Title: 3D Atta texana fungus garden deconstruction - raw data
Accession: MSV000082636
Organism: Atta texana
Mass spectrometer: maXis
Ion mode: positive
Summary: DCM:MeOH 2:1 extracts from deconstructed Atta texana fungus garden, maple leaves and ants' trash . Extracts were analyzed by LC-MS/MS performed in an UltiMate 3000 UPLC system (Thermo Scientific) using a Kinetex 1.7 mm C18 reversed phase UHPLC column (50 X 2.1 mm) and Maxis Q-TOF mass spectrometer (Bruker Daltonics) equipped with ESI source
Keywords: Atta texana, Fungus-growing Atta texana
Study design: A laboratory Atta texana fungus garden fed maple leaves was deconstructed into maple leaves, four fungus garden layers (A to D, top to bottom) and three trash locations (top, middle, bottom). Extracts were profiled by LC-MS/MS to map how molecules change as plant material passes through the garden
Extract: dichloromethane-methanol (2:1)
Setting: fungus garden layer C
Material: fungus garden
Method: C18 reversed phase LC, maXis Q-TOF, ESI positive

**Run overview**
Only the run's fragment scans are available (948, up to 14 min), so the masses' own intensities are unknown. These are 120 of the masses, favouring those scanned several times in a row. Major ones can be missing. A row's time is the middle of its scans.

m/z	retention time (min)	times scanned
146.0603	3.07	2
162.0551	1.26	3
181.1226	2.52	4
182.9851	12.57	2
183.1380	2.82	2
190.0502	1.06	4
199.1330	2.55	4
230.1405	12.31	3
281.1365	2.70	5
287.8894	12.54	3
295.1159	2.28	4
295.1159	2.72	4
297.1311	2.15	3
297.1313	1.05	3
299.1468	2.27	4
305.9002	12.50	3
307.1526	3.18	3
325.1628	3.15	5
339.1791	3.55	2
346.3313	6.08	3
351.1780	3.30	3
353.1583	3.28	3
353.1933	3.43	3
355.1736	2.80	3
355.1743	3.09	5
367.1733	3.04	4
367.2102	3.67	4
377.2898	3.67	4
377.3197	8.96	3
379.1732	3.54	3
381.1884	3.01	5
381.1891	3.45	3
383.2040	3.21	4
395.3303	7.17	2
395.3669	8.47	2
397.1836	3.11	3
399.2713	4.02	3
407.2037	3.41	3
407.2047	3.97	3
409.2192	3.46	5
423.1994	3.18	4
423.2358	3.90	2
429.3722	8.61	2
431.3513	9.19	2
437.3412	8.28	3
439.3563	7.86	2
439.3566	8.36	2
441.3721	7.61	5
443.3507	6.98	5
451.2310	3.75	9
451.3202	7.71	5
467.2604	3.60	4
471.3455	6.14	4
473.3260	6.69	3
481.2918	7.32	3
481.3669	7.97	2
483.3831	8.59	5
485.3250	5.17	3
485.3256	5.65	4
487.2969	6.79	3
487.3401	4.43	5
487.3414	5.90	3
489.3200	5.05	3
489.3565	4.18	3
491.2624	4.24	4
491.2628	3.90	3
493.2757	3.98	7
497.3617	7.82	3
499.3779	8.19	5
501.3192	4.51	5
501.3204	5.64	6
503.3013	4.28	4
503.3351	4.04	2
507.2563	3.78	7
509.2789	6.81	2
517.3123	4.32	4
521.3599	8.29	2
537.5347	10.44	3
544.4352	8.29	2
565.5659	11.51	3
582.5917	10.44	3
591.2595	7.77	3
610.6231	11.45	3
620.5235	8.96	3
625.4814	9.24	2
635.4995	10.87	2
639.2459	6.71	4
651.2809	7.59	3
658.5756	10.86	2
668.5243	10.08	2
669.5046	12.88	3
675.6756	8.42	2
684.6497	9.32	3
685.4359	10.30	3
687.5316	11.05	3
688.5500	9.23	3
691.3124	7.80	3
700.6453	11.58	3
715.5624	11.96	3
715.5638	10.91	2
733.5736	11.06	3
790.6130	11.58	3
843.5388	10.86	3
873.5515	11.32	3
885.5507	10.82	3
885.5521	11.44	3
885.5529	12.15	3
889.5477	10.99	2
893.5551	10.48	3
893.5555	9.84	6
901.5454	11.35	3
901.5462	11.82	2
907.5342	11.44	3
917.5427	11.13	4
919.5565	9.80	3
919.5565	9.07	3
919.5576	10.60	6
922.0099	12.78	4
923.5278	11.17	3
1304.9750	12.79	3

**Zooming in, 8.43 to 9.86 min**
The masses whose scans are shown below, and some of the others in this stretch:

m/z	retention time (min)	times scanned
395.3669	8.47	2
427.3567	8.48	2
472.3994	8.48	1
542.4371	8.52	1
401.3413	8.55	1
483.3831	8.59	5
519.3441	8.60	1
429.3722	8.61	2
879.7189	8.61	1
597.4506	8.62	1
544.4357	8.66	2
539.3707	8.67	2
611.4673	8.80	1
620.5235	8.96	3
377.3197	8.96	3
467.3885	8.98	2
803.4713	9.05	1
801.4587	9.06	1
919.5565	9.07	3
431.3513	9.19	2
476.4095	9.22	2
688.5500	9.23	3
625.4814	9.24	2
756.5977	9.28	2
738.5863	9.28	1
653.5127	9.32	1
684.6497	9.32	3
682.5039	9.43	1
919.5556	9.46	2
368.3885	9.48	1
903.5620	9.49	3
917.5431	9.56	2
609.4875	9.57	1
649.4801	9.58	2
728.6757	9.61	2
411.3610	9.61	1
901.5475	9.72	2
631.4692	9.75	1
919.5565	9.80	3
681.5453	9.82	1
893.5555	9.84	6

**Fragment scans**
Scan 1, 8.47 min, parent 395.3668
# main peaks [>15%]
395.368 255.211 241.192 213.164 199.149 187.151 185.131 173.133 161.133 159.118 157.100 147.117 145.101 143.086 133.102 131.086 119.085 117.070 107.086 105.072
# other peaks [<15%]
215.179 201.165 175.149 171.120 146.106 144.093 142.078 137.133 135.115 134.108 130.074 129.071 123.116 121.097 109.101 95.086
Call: Ion formula probably C29H47+. Class: Steroids and steroid derivatives.
Structure candidates, most likely first: Ikshusterol, CCC(CCC(C)C1CCC2C3C(O)C=C4CC(O)CCC4(C)C3CCC12C)C(C)C as [M+H-2H2O]+, p=19%; Stigmast-4-ene-3,6-diol, CCC(CCC(C)C1CCC2C3CC(O)C4=CC(O)CCC4(C)C3CCC12C)C(C)C as [M+H-2H2O]+, p=4%; CCC(CCC(C)C1CCC2C3C=CC4=CC=CCC4(C)C3CCC12C)C(C)C as [M+H]+, p=4%; other, p=73%
Peak formulas, by exact mass: 95.086: C7H11+; 107.086: C8H11+; 109.101: C8H13+; 117.070: C9H9+; 119.085: C9H11+; 123.116: C9H15+; 129.071: C10H9+; 131.086: C10H11+; 133.102: C10H13+; 137.133: C10H17+; 143.086: C11H11+; 145.101: C11H13+; 147.117: C11H15+; 159.118: C12H15+; 173.133: C13H17+; 175.149: C13H19+; 185.131: C14H17+; 199.149: C15H19+; 213.164: C16H21+; 215.179: C16H23+; 255.211: C19H27+; 395.368: C29H47+ (precursor)

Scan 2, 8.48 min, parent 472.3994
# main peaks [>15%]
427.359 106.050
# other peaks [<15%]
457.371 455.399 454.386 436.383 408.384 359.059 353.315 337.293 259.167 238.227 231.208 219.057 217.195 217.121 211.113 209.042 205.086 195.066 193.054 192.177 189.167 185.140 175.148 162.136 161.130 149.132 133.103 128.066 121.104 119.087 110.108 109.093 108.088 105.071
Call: Ion formula probably C27H54NO5+.
Peak formulas, by exact mass: 106.050: C3H8NO3+; 149.132: C11H17+; 175.148: C13H19+; 217.195: C16H25+; 408.384: C26H50NO2+

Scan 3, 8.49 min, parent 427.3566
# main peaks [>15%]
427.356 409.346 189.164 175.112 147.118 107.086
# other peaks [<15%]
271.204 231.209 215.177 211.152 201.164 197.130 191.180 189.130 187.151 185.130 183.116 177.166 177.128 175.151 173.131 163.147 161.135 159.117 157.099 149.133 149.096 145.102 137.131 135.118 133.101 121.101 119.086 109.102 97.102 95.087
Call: Composition C29H47O2+; not identified further.

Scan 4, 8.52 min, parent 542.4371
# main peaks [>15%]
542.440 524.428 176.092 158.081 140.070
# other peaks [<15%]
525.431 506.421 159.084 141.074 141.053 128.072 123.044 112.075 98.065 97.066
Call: Losses from the precursor: H2O to 524.428. Fragments with one fitting formula: 158.081 C7H12NO3+, 140.070 C7H10NO2+, 123.044 C7H7O2+. Tentative formulas, best first: C29H61NNaO6+, score 0.09. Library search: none.

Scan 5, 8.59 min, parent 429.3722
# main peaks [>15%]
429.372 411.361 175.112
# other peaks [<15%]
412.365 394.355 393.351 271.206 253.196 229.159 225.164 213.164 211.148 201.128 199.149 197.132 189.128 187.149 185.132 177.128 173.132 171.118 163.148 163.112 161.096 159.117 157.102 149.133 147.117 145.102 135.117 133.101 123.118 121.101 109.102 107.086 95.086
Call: [M+H]+ of C29H48O2; a weak lead is CCC(CCC(C)C1CCC2C3C(=O)C=C4CC(O)CCC4(C)C3CCC12C)C(C)C or something close to it. Class: Steroids and steroid derivatives.
Structure candidates for C29H48O2 [M+H]+, most likely first: CCC(CCC(C)C1CCC2C3C(=O)C=C4CC(O)CCC4(C)C3CCC12C)C(C)C, p=35%; CCC(CCC(C)C1CCC2C3C(C=O)=C4CC(O)CCC4(C)C3CCC12C)C(C)C, p=7%; Stigmastane-3,6-dione, CCC(CCC(C)C1CCC2C3CC(=O)C4CC(=O)CCC4(C)C3CCC12C)C(C)C, p=5%; other, p=53%
Peak formulas, by exact mass: 95.086: C7H11+; 107.086: C8H11+; 109.102: C8H13+; 121.101: C9H13+; 133.101: C10H13+; 135.117: C10H15+; 145.102: C11H13+; 147.117: C11H15+; 149.133: C11H17+; 157.102: C12H13+; 159.117: C12H15+; 161.096: C11H13O+; 163.112: C11H15O+; 163.148: C12H19+; 173.132: C13H17+; 175.112: C12H15O+; 177.128: C12H17O+; 185.132: C14H17+; 187.149: C14H19+; 189.128: C13H17O+; 197.132: C15H17+; 199.149: C15H19+; 201.128: C14H17O+; 211.148: C16H19+; 213.164: C16H21+; 225.164: C17H21+; 229.159: C16H21O+; 271.206: C19H27O+; 393.351: C29H45+; 411.361: C29H47O+; 429.372: C29H49O2+ (precursor)

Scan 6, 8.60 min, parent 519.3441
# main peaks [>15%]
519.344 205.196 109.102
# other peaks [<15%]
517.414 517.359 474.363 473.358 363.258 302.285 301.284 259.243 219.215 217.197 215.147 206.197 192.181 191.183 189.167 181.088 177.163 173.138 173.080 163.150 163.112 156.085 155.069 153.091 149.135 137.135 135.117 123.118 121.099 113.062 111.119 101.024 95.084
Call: Fragments with one fitting formula: 163.112 C11H15O+, 135.117 C10H15+, 101.024 C4H5O3+. Formula: undetermined. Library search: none.

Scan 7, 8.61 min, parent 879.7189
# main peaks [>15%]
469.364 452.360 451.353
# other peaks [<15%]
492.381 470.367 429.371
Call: Comes out with scan 5, and the two masses fit one molecule, C29H48O2, as [M+H]+ there and [2M+Na]+ here. The ion is then C58H96NaO4+.
Peak formulas, by exact mass: 451.353: C29H48NaO2+; 452.360: C29H49NaO2+•; 469.364: C29H50NaO3+

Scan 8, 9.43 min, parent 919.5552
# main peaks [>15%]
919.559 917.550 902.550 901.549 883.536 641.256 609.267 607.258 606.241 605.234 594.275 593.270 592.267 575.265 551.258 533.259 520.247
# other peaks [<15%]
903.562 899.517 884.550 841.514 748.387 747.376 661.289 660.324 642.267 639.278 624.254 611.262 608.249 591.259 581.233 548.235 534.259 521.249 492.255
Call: Ion C55H75N4O8+, likely [M+H]+ of C55H74N4O8; structure open. A better scan would help confirm this.
Peak formulas, by exact mass: 520.247: C34H34NO4+; 521.249: C29H35N3O6+•; 533.259: C26H37N4O8+; 534.259: C30H36N3O6+; 591.259: C35H35N4O5+; 593.270: C32H39N3O8+•; 607.258: C37H37NO7+•; 608.249: C36H36N2O7+•; 611.262: C37H39O8+; 624.254: C35H36N4O7+•; 639.278: C36H39N4O7+; 642.267: C35H38N4O8+•; 660.324: C37H46N3O8+; 661.289: C40H41N2O7+; 747.376: C44H51N4O7+; 748.387: C46H54NO8+; 883.536: C55H71N4O6+; 901.549: C55H73N4O7+; 919.559: C55H75N4O8+ (precursor)

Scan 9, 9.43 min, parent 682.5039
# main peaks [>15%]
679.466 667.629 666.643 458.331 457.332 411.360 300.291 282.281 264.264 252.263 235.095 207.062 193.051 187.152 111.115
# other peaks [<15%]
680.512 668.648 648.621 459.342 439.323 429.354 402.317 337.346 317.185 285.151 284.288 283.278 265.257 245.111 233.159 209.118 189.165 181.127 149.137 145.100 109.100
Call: Ion formula probably C42H68NO6+.

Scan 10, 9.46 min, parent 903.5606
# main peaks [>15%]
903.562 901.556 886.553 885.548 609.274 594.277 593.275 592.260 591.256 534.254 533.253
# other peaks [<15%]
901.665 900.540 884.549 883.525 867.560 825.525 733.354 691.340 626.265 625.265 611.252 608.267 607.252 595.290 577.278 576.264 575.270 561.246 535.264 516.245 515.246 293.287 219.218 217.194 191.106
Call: Ion C55H75N4O7+, likely [M+H]+ of C55H74N4O7; structure open. Class: Tetrapyrroles and derivatives. A better scan would help confirm this.
Peak formulas, by exact mass: 191.106: C12H15O2+; 217.194: C16H25+; 219.218: C10H27N4O+; 515.246: C33H31N4O2+; 561.246: C31H35N3O7+•; 577.278: C35H37N4O4+; 593.275: C35H37N4O5+; 595.290: C35H39N4O5+; 607.252: C35H35N4O6+; 608.267: C37H38NO7+; 609.274: C37H39NO7+•; 611.252: C34H35N4O7+; 625.265: C35H37N4O7+; 691.340: C42H47N2O7+; 885.548: C55H73N4O6+

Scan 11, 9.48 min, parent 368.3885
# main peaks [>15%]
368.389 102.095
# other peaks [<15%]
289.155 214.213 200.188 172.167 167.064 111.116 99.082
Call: Ion formula probably C24H50NO+. A better scan would help confirm this.

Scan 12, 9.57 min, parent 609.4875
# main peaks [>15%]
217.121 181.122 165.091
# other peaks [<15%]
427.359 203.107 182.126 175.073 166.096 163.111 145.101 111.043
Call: Ion formula probably C40H65O4+.
Peak formulas, by exact mass: 111.043: C6H7O2+; 145.101: C11H13+; 163.111: C11H15O+; 165.091: C10H13O2+; 181.122: C11H17O2+; 203.107: C13H15O2+; 217.121: C14H17O2+

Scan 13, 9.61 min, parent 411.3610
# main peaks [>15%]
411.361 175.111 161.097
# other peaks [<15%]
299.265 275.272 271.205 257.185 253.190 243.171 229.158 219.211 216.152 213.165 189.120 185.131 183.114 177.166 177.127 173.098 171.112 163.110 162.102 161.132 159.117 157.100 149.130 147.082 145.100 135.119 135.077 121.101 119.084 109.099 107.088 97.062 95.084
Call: Composition C29H47O+; not identified further.

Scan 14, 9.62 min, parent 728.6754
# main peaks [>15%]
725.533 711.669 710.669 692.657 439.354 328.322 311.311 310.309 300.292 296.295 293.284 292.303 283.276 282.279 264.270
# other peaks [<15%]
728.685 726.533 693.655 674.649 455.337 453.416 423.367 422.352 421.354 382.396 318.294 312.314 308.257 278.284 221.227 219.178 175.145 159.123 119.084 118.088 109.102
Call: A weak lead: Cer 44:0;O5, C44H89NO6, [M+H]+.
Peak formulas, by exact mass: 109.102: C8H13+; 221.227: C16H29+; 278.284: C19H36N+; 282.279: C18H36NO+; 293.284: C20H37O+; 296.295: C19H38NO+; 308.257: C19H34NO2+; 310.309: C20H40NO+; 328.322: C20H42NO2+; 421.354: C23H49O6+; 692.657: C44H86NO4+; 710.669: C44H88NO5+

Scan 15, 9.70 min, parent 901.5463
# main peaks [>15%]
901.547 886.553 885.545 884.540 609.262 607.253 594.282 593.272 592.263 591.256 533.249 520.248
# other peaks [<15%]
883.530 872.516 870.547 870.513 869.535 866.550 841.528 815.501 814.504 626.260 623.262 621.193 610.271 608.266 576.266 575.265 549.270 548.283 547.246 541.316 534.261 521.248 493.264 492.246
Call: Ion formula probably C55H73N4O7+. A better scan would help confirm this.
Peak formulas, by exact mass: 520.248: C34H34NO4+; 521.248: C38H33O2+; 533.249: C30H35N3O6+•; 547.246: C36H35O5+; 548.283: C39H36N2O+•; 549.270: C30H37N4O6+; 575.265: C35H35N4O4+; 593.272: C35H37N4O5+; 594.282: C37H40NO6+; 607.253: C35H35N4O6+; 608.266: C37H38NO7+; 609.262: C36H37N2O7+; 610.271: C41H38O5+•; 623.262: C36H37N3O7+•; 814.504: C53H68NO6+; 815.501: C52H67N2O6+; 841.528: C53H69N4O5+; 872.516: C54H70N3O7+; 884.540: C55H72N4O6+•; 901.547: C55H73N4O7+ (precursor)

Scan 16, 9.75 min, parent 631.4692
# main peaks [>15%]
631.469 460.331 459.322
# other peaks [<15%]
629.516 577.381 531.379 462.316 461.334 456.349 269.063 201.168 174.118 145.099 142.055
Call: Ion formula probably C40H64NaO4+.
Peak formulas, by exact mass: 459.322: C30H44NaO2+; 460.331: C30H45NaO2+•; 531.379: C34H52NaO3+; 631.469: C40H64NaO4+ (precursor)

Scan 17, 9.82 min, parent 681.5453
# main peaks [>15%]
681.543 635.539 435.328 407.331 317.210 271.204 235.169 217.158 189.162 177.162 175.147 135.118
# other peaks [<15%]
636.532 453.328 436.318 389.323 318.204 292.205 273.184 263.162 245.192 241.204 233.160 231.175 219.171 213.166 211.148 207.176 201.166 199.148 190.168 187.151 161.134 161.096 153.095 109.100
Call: Ion C44H73O5+, likely [M+H]+ of C44H72O5; structure open. A better scan would help confirm this.
Structure candidates for C44H72O5 [M+H]+, most likely first: CCCCCCCCCCCCCC(=O)OC1CCC2(C)C(CCC3(C)C2C(=O)C=C2C4CC(C)(C(=O)O)CCC4(C)CCC23C)C1(C)C, p=16%; other, p=84%
Peak formulas, by exact mass: 161.096: C11H13O+; 199.148: C15H19+; 211.148: C16H19+; 217.158: C15H21O+; 231.175: C16H23O+; 235.169: C15H23O2+; 271.204: C19H27O+; 273.184: C18H25O2+; 317.210: C20H29O3+; 407.331: C29H43O+; 435.328: C30H43O2+; 635.539: C43H71O3+; 681.543: C44H73O5+ (precursor)

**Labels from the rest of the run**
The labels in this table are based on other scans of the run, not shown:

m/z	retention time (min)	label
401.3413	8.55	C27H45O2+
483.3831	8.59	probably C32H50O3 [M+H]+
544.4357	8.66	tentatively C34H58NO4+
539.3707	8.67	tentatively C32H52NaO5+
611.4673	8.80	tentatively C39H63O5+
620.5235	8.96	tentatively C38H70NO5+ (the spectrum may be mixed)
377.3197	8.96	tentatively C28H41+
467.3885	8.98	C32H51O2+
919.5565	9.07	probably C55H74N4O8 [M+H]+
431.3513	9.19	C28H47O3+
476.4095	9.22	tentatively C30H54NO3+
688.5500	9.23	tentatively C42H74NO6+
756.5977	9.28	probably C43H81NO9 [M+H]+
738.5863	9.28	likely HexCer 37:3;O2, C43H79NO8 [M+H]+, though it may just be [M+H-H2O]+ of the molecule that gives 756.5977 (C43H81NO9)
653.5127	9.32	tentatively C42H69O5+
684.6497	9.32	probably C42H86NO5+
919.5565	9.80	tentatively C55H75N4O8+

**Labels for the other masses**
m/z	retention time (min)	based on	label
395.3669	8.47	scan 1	tentatively C29H47+
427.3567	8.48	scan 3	probably C29H47O2+
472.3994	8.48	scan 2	tentatively C27H54NO5+
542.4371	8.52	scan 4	unlabelled
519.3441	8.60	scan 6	unlabelled
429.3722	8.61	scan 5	tentatively CCC(CCC(C)C1CCC2C3C(=O)C=C4CC(O)CCC4(C)C3CCC12C)C(C)C or an isomer, C29H48O2 [M+H]+
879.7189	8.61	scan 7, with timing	probably [2M+Na]+ of the molecule that gives 429.3722 (C29H48O2)
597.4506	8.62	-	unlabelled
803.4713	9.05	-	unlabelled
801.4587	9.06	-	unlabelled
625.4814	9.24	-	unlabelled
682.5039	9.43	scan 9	tentatively C42H68NO6+
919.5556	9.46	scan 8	probably C55H74N4O8 [M+H]+
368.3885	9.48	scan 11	tentatively C24H50NO+
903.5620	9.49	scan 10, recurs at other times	probably C55H74N4O7 [M+H]+ (perhaps background, or a peak's tail)
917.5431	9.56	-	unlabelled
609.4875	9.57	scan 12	tentatively C40H65O4+
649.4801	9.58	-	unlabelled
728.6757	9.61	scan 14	tentatively Cer 44:0;O5, C44H89NO6 [M+H]+
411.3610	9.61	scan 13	probably C29H47O+
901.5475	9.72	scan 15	tentatively C55H73N4O7+
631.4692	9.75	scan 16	tentatively C40H64NaO4+
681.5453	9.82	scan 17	probably C44H72O5 [M+H]+
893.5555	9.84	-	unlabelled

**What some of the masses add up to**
- At 8.61 min, 2 masses probably come from one molecule, tentatively CCC(CCC(C)C1CCC2C3C(=O)C=C4CC(O)CCC4(C)C3CCC12C)C(C)C or an isomer (C29H48O2): 429.3722 [M+H]+ and 879.7189 [2M+Na]+.